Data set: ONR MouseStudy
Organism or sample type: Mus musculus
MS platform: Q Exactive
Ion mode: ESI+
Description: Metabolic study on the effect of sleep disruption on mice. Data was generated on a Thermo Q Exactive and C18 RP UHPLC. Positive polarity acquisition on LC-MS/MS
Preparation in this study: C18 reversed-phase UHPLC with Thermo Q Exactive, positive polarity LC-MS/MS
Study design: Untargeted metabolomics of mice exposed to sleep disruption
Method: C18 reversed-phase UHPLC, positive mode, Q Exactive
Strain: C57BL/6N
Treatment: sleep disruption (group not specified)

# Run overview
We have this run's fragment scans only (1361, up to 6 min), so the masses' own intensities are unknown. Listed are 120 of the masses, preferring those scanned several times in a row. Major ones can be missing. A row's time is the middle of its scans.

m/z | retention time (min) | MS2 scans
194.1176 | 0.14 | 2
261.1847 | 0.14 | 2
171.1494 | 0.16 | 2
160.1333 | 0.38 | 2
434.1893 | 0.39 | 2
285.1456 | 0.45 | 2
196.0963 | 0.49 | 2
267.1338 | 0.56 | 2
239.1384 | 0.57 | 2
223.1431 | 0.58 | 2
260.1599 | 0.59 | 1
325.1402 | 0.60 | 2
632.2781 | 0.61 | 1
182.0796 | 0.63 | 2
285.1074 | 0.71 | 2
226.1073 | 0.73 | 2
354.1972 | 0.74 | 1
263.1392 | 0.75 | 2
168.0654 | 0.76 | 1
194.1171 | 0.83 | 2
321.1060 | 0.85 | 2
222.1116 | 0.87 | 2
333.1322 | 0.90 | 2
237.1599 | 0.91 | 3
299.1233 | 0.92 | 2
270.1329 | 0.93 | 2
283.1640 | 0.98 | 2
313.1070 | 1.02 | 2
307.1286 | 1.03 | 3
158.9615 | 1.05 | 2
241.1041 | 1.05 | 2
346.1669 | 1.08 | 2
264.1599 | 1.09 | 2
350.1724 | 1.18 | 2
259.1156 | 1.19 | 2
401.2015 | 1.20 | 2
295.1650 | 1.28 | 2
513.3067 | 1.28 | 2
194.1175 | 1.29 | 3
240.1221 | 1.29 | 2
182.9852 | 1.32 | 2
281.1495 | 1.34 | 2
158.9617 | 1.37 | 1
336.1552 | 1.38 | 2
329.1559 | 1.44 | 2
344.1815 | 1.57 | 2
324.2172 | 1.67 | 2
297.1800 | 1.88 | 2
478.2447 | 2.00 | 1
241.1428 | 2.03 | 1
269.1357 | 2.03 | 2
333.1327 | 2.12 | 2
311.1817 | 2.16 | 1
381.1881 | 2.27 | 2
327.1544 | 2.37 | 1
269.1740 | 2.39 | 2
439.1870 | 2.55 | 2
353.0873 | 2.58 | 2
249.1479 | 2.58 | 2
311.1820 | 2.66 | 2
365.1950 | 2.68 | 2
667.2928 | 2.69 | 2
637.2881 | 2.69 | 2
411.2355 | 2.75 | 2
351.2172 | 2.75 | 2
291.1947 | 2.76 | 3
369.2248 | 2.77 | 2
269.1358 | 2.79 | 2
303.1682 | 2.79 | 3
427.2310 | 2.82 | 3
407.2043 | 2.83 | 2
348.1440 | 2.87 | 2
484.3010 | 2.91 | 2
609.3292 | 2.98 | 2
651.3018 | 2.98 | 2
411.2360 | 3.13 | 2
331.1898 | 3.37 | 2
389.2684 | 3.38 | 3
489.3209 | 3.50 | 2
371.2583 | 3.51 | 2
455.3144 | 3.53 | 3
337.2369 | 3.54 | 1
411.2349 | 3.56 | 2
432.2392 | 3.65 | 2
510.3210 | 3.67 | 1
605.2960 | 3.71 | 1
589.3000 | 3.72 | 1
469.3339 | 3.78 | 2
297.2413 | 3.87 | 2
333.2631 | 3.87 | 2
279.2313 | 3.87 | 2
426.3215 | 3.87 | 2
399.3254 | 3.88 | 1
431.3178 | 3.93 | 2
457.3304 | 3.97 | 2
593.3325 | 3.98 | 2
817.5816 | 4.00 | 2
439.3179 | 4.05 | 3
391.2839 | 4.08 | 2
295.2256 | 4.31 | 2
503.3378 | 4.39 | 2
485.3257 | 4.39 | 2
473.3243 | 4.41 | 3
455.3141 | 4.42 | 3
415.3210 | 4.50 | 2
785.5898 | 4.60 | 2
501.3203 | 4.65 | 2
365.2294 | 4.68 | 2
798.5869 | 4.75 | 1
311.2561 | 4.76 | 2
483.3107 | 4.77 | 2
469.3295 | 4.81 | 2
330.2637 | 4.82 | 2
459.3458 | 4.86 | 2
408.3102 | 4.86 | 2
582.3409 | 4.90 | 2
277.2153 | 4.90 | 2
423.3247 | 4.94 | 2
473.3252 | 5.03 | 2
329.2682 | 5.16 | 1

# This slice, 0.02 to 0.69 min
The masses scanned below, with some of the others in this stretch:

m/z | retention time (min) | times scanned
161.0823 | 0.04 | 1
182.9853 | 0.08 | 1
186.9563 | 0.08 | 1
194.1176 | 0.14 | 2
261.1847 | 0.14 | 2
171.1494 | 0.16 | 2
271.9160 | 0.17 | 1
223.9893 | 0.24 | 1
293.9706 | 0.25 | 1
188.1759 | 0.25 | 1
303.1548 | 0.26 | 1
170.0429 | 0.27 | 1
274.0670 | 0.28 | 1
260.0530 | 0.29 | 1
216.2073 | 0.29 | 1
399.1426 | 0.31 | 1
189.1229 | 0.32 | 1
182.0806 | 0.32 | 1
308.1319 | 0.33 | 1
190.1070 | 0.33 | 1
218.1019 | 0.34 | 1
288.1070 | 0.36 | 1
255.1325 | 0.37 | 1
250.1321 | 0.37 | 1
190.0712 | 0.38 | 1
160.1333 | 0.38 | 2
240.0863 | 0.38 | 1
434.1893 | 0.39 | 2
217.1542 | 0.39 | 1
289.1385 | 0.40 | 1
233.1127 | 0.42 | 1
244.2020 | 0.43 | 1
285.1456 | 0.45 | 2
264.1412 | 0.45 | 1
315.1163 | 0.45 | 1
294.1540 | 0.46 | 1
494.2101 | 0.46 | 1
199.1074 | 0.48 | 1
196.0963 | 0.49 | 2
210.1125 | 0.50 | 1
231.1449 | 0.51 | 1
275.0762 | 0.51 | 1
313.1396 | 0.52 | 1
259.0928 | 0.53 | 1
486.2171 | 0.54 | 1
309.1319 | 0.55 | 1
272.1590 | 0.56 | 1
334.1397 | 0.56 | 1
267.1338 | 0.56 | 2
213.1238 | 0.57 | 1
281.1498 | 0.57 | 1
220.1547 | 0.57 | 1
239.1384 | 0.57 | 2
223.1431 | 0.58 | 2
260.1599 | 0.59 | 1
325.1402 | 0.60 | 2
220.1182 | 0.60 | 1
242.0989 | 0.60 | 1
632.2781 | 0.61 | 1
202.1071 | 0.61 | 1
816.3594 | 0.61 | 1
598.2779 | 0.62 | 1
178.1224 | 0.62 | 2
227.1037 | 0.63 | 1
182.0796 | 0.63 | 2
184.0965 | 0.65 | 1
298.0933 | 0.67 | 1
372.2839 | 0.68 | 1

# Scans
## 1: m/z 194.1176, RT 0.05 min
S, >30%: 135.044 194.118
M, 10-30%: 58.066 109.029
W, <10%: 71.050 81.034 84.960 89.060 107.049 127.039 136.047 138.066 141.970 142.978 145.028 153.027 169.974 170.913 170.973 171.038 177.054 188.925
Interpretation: Ion formula C11H16NO2+; adduct and structure open.
Fragment ions:
58.066 C3H8N+
71.050 C4H7O+
81.034 C5H5O+
109.029 C6H5O2+ (C5H11N lost)
135.044 C8H7O2+ (C3H9N lost)
194.118 C11H16NO2+ precursor

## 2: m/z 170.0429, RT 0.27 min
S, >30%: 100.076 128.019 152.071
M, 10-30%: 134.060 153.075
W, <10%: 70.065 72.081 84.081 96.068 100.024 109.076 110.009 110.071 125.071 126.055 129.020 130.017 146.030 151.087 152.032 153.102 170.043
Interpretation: Ion formula C5H9NNaO4+; adduct and structure open. Much of the strong signal is not assigned to this ion.

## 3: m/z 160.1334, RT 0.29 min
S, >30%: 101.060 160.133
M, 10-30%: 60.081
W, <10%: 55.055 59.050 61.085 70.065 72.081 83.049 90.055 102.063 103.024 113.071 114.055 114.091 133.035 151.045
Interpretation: Ion formula C8H18NO2+; adduct and structure open.
Fragment ions:
55.055 C4H7+
60.081 C3H10N+
83.049 C5H7O+
101.060 C5H9O2+ (C3H9N lost)
160.133 C8H18NO2+ precursor

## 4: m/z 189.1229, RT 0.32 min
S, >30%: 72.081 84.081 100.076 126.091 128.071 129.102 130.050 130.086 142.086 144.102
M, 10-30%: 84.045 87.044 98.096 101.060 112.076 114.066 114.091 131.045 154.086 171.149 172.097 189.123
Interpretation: C8H17N2O3+; most likely C8H16N2O3 as [M+H]+. No structure assigned.
Fragment ions:
72.081 C4H10N+
84.045 C4H6NO+
84.081 C5H10N+
87.044 C4H7O2+
98.096 C6H12N+ (C2H5NO3 lost)
100.076 C5H10NO+ (C3H7NO2 lost)
101.060 C5H9O2+ (C3H8N2O lost)
112.076 C6H10NO+ (C2H7NO2 lost)
114.091 C6H12NO+ (C2H5NO2 lost)
126.091 C7H12NO+ (CH5NO2 lost)
128.071 C6H10NO2+ (C2H7NO lost)
129.102 C6H13N2O+ (C2H4O2 lost)
130.050 C5H8NO3+ (C3H9N lost)
130.086 C6H12NO2+ (C2H5NO lost)
131.045 C4H7N2O3+ (C4H10 lost)
142.086 C7H12NO2+ (CH5NO lost)
144.102 C7H14NO2+ (CH3NO lost)
154.086 C8H12NO2+ (H2O + NH3 lost)
172.097 C8H14NO3+ (NH3 lost)
189.123 C8H17N2O3+ precursor
Chance of each structure for C8H16N2O3 [M+H]+:
N-alpha-acetyllysine, CC(=O)NC(CCCCN)C(=O)O, p=0.11
other, p=0.89

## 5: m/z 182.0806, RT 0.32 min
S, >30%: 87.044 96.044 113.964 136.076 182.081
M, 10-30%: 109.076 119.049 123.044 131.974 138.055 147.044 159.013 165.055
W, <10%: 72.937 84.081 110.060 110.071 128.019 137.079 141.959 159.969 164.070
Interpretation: Ion formula C9H12NO3+; adduct and structure open.
Fragment ions:
84.081 C5H10N+ (C4H2O3 lost)
87.044 C4H7O2+ (C5H5NO lost)
96.044 C5H6NO+ (C4H6O2 lost)
110.060 C6H8NO+ (C3H4O2 lost)
119.049 C8H7O+ (CH5NO2 lost)
123.044 C7H7O2+ (C2H5NO lost)
136.076 C8H10NO+ (CH2O2 lost)
138.055 C7H8NO2+ (C2H4O lost)
147.044 C9H7O2+ (H2O + NH3 lost)
164.070 C9H10NO2+ (H2O lost)
165.055 C9H9O3+ (NH3 lost)
182.081 C9H12NO3+ precursor

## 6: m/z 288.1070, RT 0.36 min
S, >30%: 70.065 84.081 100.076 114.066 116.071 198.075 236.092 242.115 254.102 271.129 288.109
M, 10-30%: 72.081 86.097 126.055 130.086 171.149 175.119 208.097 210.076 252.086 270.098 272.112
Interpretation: Formula C12H17NO7 ([M+H]+), rings plus double bonds: 5. No structure assigned.
Fragment ions:
70.065 C4H8N+
72.081 C4H10N+
84.081 C5H10N+
86.097 C5H12N+
100.076 C5H10NO+
116.071 C5H10NO2+
126.055 C6H8NO2+
130.086 C6H12NO2+
198.075 C9H12NO4+ (C3H6O3 lost)
208.097 C11H14NO3+ (CH4O4 lost)
210.076 C10H12NO4+ (C2H6O3 lost)
252.086 C12H14NO5+ (2 H2O lost)
270.098 C12H16NO6+ (H2O lost)
288.109 C12H18NO7+ precursor

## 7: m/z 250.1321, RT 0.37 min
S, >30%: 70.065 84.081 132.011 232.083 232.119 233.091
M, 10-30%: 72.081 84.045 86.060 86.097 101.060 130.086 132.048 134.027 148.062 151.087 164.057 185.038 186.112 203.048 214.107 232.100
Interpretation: Small ions: 86.097 C5H12N+, 86.060 C4H8NO+, 84.081 C5H10N+, 84.045 C4H6NO+, 72.081 C4H10N+, 70.065 C4H8N+.

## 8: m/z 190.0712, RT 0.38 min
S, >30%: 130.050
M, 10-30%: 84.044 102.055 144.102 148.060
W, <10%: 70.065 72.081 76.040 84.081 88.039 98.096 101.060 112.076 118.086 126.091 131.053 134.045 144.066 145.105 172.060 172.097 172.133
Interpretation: N-acetyl-dl-glutamic acid, C7H11NO5, [M+H]+, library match (level 2). SMILES CC(=O)NC(CCC(=O)O)C(=O)O.
Fragment ions:
70.065 C4H8N+
72.081 C4H10N+
84.044 C4H6NO+
84.081 C5H10N+
88.039 C3H6NO2+
101.060 C5H9O2+ (C2H3NO3 lost)
102.055 C4H8NO2+ (C3H4O3 lost)
112.076 C6H10NO+ (CH2O4 lost)
118.086 C5H12NO2+ (C2O3 lost)
130.050 C5H8NO3+ (piece *CC(NC(C)=O)C(=O)O)
134.045 C4H8NO4+ (C3H4O lost)
144.066 C6H10NO3+ (CH2O2 lost)
148.060 C5H10NO4+ (C2H2O lost)
172.060 C7H10NO4+ (H2O lost)

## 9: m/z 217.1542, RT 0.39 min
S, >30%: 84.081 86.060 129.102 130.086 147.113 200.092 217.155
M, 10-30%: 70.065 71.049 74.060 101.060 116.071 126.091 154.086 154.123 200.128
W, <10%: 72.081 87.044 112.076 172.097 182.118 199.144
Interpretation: C10H20N2O3, [M+H]+: Lys-C4:0 or an isomer (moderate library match). CCCC(=O)NC(CCCCN)C(=O)O The spectrum does not separate it from C4:0 N-Acyl Lysine (CCCC(=O)NCCCCC(N)C(=O)O).
Fragment ions:
70.065 C4H8N+
71.049 C4H7O+
72.081 C4H10N+
74.060 C3H8NO+
84.081 C5H10N+
112.076 C6H10NO+
116.071 C5H10NO2+
129.102 C6H13N2O+ (C4H8O2 lost)
130.086 C6H12NO2+ (C4H9NO lost)
147.113 C6H15N2O2+ (C4H6O lost)
154.123 C9H16NO+ (CH5NO2 lost)
182.118 C10H16NO2+ (H2O + NH3 lost)
199.144 C10H19N2O2+ (H2O lost)
200.128 C10H18NO3+ (NH3 lost)
217.155 C10H21N2O3+ precursor

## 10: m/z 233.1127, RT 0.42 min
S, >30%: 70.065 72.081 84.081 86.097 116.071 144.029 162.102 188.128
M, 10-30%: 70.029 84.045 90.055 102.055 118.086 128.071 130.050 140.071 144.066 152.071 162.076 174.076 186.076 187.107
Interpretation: C9H17N2O5+; most likely C9H16N2O5 as [M+H]+. No structure assigned.
Fragment ions:
70.029 C3H4NO+
70.065 C4H8N+
72.081 C4H10N+
84.045 C4H6NO+
84.081 C5H10N+
86.097 C5H12N+
90.055 C3H8NO2+
102.055 C4H8NO2+
116.071 C5H10NO2+
118.086 C5H12NO2+
128.071 C6H10NO2+
130.050 C5H8NO3+
140.071 C7H10NO2+ (C2H7NO3 lost)
144.029 C5H6NO4+ (C4H11NO lost)
144.066 C6H10NO3+ (C3H7NO2 lost)
152.071 C8H10NO2+
162.076 C6H12NO4+ (C3H5NO lost)
174.076 C7H12NO4+ (C2H5NO lost)
186.076 C8H12NO4+ (CH5NO lost)
187.107 C8H15N2O3+ (CH2O2 lost)

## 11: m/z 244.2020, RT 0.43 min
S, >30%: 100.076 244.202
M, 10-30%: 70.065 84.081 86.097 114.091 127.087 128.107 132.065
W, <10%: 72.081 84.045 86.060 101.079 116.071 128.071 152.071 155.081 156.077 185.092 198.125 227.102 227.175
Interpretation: C12H26N3O2+; most likely C12H25N3O2 as [M+H]+. No structure assigned.
Fragment ions:
70.065 C4H8N+
72.081 C4H10N+
84.045 C4H6NO+
84.081 C5H10N+
86.060 C4H8NO+
86.097 C5H12N+
100.076 C5H10NO+
114.091 C6H12NO+
116.071 C5H10NO2+
127.087 C6H11N2O+
128.071 C6H10NO2+
128.107 C7H14NO+
227.175 C12H23N2O2+ (NH3 lost)
244.202 C12H26N3O2+ precursor
Chance of each structure for C12H25N3O2 [M+H]+:
CCC(=O)NCCCCNCCCNC(C)=O (in silico), p=0.06
CC(=O)NCCCCCNCCCNC(C)=O (in silico), p=0.06
other, p=0.88

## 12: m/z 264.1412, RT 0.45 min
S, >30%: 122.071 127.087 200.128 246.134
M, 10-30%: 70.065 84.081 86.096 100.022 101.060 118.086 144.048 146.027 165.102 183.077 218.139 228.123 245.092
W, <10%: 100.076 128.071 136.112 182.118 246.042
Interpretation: Small ions: 136.112 C9H14N+, 86.096 C5H12N+, 84.081 C5H10N+, 70.065 C4H8N+.

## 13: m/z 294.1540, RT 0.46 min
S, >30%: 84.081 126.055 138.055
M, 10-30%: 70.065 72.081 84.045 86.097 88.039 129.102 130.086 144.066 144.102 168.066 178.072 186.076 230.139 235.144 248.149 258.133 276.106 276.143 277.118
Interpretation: C12H24NO7+; most likely C12H23NO7 as [M+H]+. No structure assigned.
Fragment ions:
70.065 C4H8N+
72.081 C4H10N+
84.045 C4H6NO+
84.081 C5H10N+
86.097 C5H12N+
88.039 C3H6NO2+
126.055 C6H8NO2+
130.086 C6H12NO2+
138.055 C7H8NO2+
144.066 C6H10NO3+
144.102 C7H14NO2+
230.139 C11H20NO4+ (CH2O2 + H2O lost)
248.149 C11H22NO5+ (CH2O2 lost)
258.133 C12H20NO5+ (2 H2O lost)
276.143 C12H22NO6+ (H2O lost)

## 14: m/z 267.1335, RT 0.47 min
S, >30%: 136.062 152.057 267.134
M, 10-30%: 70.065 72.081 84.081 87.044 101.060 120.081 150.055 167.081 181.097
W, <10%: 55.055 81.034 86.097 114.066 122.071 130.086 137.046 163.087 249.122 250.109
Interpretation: Tentative composition C13H19N2O4+.
Fragment ions:
55.055 C4H7+
70.065 C4H8N+
72.081 C4H10N+
81.034 C5H5O+
84.081 C5H10N+
86.097 C5H12N+
87.044 C4H7O2+
101.060 C5H9O2+
120.081 C8H10N+
130.086 C6H12NO2+
150.055 C8H8NO2+
163.087 C9H11N2O+
167.081 C8H11N2O2+
181.097 C9H13N2O2+ (C4H6O2 lost)
249.122 C13H17N2O3+ (H2O lost)
250.109 C13H16NO4+ (NH3 lost)
267.134 C13H19N2O4+ precursor

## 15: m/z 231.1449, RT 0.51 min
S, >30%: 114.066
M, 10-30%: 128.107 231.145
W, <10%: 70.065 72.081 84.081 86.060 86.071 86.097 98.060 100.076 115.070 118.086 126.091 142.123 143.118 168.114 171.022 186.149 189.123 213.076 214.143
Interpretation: C9H19N4O3+; most likely C9H18N4O3 as [M+H]+. No structure assigned.
Fragment ions:
84.081 C5H10N+
86.097 C5H12N+
114.066 C4H8N3O+
118.086 C5H12NO2+
126.091 C7H12NO+
128.107 C7H14NO+
189.123 C8H17N2O3+ (CH2N2 lost)
231.145 C9H19N4O3+ precursor

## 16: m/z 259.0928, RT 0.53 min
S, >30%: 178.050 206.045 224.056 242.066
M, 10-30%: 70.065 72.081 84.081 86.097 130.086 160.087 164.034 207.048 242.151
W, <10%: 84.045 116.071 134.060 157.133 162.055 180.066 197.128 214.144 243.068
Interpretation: Ion formula C10H15N2O6+; adduct and structure open.
Fragment ions:
70.065 C4H8N+
72.081 C4H10N+
84.045 C4H6NO+
84.081 C5H10N+
86.097 C5H12N+
116.071 C5H10NO2+
130.086 C6H12NO2+
134.060 C8H8NO+
162.055 C9H8NO2+
164.034 C8H6NO3+
178.050 C9H8NO3+
180.066 C9H10NO3+ (CH5NO3 lost)
206.045 C10H8NO4+ (2 H2O + NH3 lost)
224.056 C10H10NO5+ (H2O + NH3 lost)
242.066 C10H12NO6+ (NH3 lost)

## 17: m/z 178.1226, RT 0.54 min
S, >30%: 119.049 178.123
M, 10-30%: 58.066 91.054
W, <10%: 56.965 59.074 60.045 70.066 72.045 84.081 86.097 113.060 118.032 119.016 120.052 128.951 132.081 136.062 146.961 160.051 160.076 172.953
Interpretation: Ion formula C11H16NO+; adduct and structure open.
Fragment ions:
58.066 C3H8N+
84.081 C5H10N+ (C6H6O lost)
86.097 C5H12N+ (C6H4O lost)
91.054 C7H7+ (C4H9NO lost)
119.049 C8H7O+ (C3H9N lost)
178.123 C11H16NO+ precursor
Chance of each structure for C11H16NO [M]+:
(2-formylphenyl)methyl-trimethylazanium, C[N+](C)(C)Cc1ccccc1C=O, p=0.28
(3-formylphenyl)methyl-trimethylazanium, C[N+](C)(C)Cc1cccc(C=O)c1, p=0.22
trimethyl(phenacyl)azanium, C[N+](C)(C)CC(=O)c1ccccc1, p=0.10
other, p=0.40

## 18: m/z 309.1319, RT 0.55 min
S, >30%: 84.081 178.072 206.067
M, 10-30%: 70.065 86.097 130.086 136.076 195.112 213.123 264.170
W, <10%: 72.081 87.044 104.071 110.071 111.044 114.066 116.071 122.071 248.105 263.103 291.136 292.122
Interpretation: Small ions: 116.071 C5H10NO2+, 104.071 C4H10NO2+, 87.044 C4H7O2+, 86.097 C5H12N+, 84.081 C5H10N+, 72.081 C4H10N+, 70.065 C4H8N+.

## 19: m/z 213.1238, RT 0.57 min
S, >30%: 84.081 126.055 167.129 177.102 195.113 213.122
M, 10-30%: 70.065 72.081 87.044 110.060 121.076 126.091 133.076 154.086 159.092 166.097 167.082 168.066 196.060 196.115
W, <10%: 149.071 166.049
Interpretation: C10H17N2O3+; most likely C10H16N2O3 as [M+H]+. No structure assigned.
Fragment ions:
70.065 C4H8N+
72.081 C4H10N+
84.081 C5H10N+
87.044 C4H7O2+
110.060 C6H8NO+
121.076 C7H9N2+ (C3H8O3 lost)
126.055 C6H8NO2+ (C4H9NO lost)
126.091 C7H12NO+ (C3H5NO2 lost)
133.076 C8H9N2+
149.071 C8H9N2O+
154.086 C8H12NO2+ (C2H5NO lost)
159.092 C10H11N2+ (3 H2O lost)
167.082 C8H11N2O2+ (C2H6O lost)
168.066 C8H10NO3+ (C2H7N lost)
177.102 C10H13N2O+ (2 H2O lost)
195.113 C10H15N2O2+ (H2O lost)
213.122 C10H17N2O3+ precursor
Chance of each structure for C10H16N2O3 [M+H]+:
OCCc1cnc(CCO)c(CCO)n1 (in silico), p=0.15
other, p=0.85

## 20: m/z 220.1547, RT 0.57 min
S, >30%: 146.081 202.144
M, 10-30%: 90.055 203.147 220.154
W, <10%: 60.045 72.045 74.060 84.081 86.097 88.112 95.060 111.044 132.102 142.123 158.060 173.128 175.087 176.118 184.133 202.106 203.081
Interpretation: C10H22NO4+; most likely C10H21NO4 as [M+H]+. No structure assigned.
Fragment ions:
60.045 C2H6NO+
86.097 C5H12N+
90.055 C3H8NO2+
132.102 C6H14NO2+ (C4H8O2 lost)
146.081 C6H12NO3+ (C4H10O lost)
184.133 C10H18NO2+ (2 H2O lost)
202.144 C10H20NO3+ (H2O lost)
220.154 C10H22NO4+ precursor

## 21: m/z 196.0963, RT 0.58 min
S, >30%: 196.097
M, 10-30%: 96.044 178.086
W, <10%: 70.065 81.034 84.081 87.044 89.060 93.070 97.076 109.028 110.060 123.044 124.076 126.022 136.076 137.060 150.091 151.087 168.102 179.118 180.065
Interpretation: Comes out with scan 19, and the two masses fit one molecule, C10H16N2O3, as [M+H]+ there and [M+H-NH3]+ here. So this ion is probably C10H14NO3+.
Fragment ions:
70.065 C4H8N+
81.034 C5H5O+
84.081 C5H10N+
87.044 C4H7O2+
89.060 C4H9O2+
93.070 C7H9+
96.044 C5H6NO+
109.028 C6H5O2+ (C4H9NO lost)
110.060 C6H8NO+ (C4H6O2 lost)
123.044 C7H7O2+ (C3H7NO lost)
124.076 C7H10NO+ (C3H4O2 lost)
136.076 C8H10NO+ (C2H4O2 lost)
137.060 C8H9O2+ (C2H5NO lost)
150.091 C9H12NO+ (CH2O2 lost)
168.102 C9H14NO2+ (CO lost)
178.086 C10H12NO2+ (H2O lost)
180.065 C9H10NO3+ (CH4 lost)
196.097 C10H14NO3+ precursor

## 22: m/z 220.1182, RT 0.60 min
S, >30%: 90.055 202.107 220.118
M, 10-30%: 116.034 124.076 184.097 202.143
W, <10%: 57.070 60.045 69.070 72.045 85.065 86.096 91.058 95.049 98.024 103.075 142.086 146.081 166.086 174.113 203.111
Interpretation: [M+H]+, C9H17NO5, CC(C)(CO)C(O)C(=O)NCCC(=O)O, pantothenic acid [level 2] Stereochemistry is not determined.
Fragment ions:
57.070 C4H9+
69.070 C5H9+
72.045 C3H6NO+
85.065 C5H9O+
86.096 C5H12N+
90.055 C3H8NO2+
95.049 C6H7O+
98.024 C4H4NO2+
103.075 C5H11O2+ (piece *C(O)C(C)(C)CO)
116.034 C4H6NO3+ (piece *C(=O)NCCC(=O)O)
124.076 C7H10NO+
142.086 C7H12NO2+ (C2H6O3 lost)
166.086 C9H12NO2+ (3 H2O lost)
174.113 C8H16NO3+ (CH2O2 lost)
184.097 C9H14NO3+ (2 H2O lost)
202.107 C9H16NO4+ (H2O lost)
220.118 C9H18NO5+ precursor

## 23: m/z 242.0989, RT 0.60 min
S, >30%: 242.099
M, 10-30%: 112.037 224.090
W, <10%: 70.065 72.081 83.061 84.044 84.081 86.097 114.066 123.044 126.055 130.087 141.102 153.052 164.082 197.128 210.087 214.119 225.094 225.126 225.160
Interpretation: Comes out with scan 22, and together they fit one molecule, C9H17NO5, as [M+H]+ there and [M+Na]+ here. That would make the ion C9H17NNaO5+.
Fragment ions:
70.065 C4H8N+
72.081 C4H10N+
84.044 C4H6NO+
84.081 C5H10N+
86.097 C5H12N+
112.037 C3H7NNaO2+
123.044 C7H7O2+
126.055 C6H8NO2+
130.087 C6H12NO2+
153.052 C6H10NaO3+ (C3H7NO2 lost)
224.090 C9H15NNaO4+ (H2O lost)
242.099 C9H17NNaO5+ precursor
Chance of each structure for C9H17NO5 [M+Na]+:
pantothenic acid, CC(C)(CO)C(O)C(=O)NCCC(=O)O, p=0.28
other, p=0.72

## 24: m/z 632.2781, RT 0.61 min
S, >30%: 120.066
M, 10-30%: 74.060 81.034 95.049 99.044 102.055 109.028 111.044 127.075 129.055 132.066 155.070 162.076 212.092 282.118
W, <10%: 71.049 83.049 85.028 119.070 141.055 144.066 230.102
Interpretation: C25H46NO17+; most likely C25H45NO17 as [M+H]+. No structure assigned.
Fragment ions:
71.049 C4H7O+
74.060 C3H8NO+
81.034 C5H5O+
83.049 C5H7O+
85.028 C4H5O2+
95.049 C6H7O+
99.044 C5H7O2+
102.055 C4H8NO2+
109.028 C6H5O2+
111.044 C6H7O2+
119.070 C5H11O3+
120.066 C4H10NO3+
127.075 C7H11O2+
129.055 C6H9O3+
132.066 C5H10NO3+
141.055 C7H9O3+
144.066 C6H10NO3+
155.070 C8H11O3+
162.076 C6H12NO4+
212.092 C10H14NO4+
230.102 C10H16NO5+
282.118 C10H20NO8+

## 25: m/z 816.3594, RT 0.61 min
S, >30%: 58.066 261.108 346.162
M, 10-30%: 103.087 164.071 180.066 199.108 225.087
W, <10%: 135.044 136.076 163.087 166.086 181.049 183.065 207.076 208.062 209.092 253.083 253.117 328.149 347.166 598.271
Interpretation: Small ions: 103.087 C4H11N2O+, 58.066 C3H8N+.

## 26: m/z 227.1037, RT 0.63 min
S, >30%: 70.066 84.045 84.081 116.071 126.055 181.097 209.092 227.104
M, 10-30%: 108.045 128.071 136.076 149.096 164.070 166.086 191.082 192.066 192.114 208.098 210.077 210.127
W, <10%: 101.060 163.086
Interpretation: [M+H]+ of C10H14N2O4. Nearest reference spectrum PyroGlu-Pro, O=C1CCC(C(=O)N2CCCC2C(=O)O)N1; the fit is partial, so an isomer is as likely. The isomer carbidopa (CC(Cc1ccc(O)c(O)c1)(NN)C(=O)O) fits about as well.
Fragment ions:
70.066 C4H8N+
84.045 C4H6NO+
84.081 C5H10N+
116.071 C5H10NO2+
128.071 C6H10NO2+ (C4H5NO2 lost)
181.097 C9H13N2O2+ (CH2O2 lost)
209.092 C10H13N2O3+ (H2O lost)
227.104 C10H15N2O4+ precursor

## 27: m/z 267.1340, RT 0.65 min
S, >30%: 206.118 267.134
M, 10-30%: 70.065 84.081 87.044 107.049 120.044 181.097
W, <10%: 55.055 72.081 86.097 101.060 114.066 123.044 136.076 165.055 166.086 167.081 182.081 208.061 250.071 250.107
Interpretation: C13H19N2O4+; most likely C13H18N2O4 as [M+H]+. No structure assigned.
Fragment ions:
55.055 C4H7+
70.065 C4H8N+
72.081 C4H10N+
84.081 C5H10N+
86.097 C5H12N+
87.044 C4H7O2+
101.060 C5H9O2+
107.049 C7H7O+
120.044 C7H6NO+
123.044 C7H7O2+
136.076 C8H10NO+
165.055 C9H9O3+
166.086 C9H12NO2+
167.081 C8H11N2O2+
181.097 C9H13N2O2+ (C4H6O2 lost)
182.081 C9H12NO3+ (C4H7NO lost)
206.118 C12H16NO2+ (CH3NO2 lost)
208.061 C10H10NO4+ (C3H9N lost)
250.107 C13H16NO4+ (NH3 lost)
267.134 C13H19N2O4+ precursor
Chance of each structure for C13H18N2O4 [M+H]+:
2-(4-aminobutanoylamino)-3-(4-hydroxyphenyl)propanoic acid, NCCCC(=O)NC(Cc1ccc(O)cc1)C(=O)O, p=0.41
CC(CC(N)=O)NC(Cc1ccc(O)cc1)C(=O)O, p=0.12
other, p=0.47

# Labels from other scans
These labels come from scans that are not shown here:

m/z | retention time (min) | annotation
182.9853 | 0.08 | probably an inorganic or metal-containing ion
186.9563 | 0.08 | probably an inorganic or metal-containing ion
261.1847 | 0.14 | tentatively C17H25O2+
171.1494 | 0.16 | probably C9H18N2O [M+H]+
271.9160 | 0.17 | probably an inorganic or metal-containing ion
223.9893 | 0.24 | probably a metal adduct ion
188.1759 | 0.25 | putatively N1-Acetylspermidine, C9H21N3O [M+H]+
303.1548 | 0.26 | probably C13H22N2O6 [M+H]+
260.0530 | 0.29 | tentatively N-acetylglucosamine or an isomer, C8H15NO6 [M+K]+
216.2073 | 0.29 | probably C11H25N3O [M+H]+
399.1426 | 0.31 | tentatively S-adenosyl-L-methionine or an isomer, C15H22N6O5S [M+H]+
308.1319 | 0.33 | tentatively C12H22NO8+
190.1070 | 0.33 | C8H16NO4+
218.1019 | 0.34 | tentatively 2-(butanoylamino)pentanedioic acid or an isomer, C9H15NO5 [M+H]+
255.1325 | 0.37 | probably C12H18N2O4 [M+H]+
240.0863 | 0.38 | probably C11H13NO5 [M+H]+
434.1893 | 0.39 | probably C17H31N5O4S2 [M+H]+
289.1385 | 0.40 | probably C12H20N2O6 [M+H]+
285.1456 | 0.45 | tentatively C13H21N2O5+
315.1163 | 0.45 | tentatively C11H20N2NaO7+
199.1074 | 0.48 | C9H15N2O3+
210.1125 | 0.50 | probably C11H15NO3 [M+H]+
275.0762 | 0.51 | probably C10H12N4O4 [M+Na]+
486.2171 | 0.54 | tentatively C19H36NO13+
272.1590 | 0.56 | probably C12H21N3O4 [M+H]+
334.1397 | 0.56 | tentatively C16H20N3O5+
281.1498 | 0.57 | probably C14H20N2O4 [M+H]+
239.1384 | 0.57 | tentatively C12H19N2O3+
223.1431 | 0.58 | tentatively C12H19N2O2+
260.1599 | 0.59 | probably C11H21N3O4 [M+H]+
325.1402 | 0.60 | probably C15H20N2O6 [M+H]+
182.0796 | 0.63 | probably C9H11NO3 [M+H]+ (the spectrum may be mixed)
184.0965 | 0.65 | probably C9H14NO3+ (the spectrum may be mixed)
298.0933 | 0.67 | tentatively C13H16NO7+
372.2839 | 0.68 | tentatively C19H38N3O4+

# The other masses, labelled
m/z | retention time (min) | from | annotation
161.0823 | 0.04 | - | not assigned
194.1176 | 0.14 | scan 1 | C11H16NO2+
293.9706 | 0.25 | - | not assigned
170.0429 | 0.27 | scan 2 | probably C5H9NNaO4+ (the spectrum may be mixed)
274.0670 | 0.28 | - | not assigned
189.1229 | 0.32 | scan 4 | probably C8H16N2O3 [M+H]+
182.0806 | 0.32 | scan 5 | C9H12NO3+
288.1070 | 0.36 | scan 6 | probably C12H17NO7 [M+H]+
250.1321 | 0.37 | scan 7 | not assigned
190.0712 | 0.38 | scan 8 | putatively N-acetyl-dl-glutamic acid, C7H11NO5 [M+H]+
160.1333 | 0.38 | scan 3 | C8H18NO2+
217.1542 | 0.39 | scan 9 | tentatively Lys-C4:0 or an isomer, C10H20N2O3 [M+H]+
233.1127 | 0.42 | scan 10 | probably C9H16N2O5 [M+H]+
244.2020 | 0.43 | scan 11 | probably C12H25N3O2 [M+H]+
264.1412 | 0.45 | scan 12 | not assigned
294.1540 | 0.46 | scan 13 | probably C12H23NO7 [M+H]+
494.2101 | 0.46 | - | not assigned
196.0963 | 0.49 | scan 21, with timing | probably [M+H-NH3]+ of the molecule that gives 213.1238 (C10H16N2O3)
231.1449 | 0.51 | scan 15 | probably C9H18N4O3 [M+H]+
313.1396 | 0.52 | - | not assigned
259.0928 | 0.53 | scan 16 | C10H15N2O6+
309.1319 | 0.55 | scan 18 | not assigned
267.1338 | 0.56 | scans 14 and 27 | probably C13H18N2O4 [M+H]+
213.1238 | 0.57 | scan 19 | probably C10H16N2O3 [M+H]+
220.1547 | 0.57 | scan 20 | probably C10H21NO4 [M+H]+
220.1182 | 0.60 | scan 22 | putatively pantothenic acid, C9H17NO5 [M+H]+
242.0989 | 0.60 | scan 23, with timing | probably [M+Na]+ of the molecule that gives 220.1182 (putatively pantothenic acid)
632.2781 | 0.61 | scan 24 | probably C25H45NO17 [M+H]+
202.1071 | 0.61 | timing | probably [M+H-H2O]+ of the molecule that gives 220.1182 (putatively pantothenic acid)
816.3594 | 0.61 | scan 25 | not assigned
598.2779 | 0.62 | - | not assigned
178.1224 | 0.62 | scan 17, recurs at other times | C11H16NO+ (perhaps background, or a peak's tail)
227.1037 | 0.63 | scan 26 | tentatively PyroGlu-Pro or an isomer, C10H14N2O4 [M+H]+

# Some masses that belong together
- At 0.57 min, 2 masses probably come from one molecule, C10H16N2O3: 213.1238 [M+H]+ and 196.0963 [M+H-NH3]+.
- At 0.60 min, 3 masses probably come from one molecule, putatively pantothenic acid (C9H17NO5): 220.1182 [M+H]+, 242.0989 [M+Na]+ and 202.1071 [M+H-H2O]+.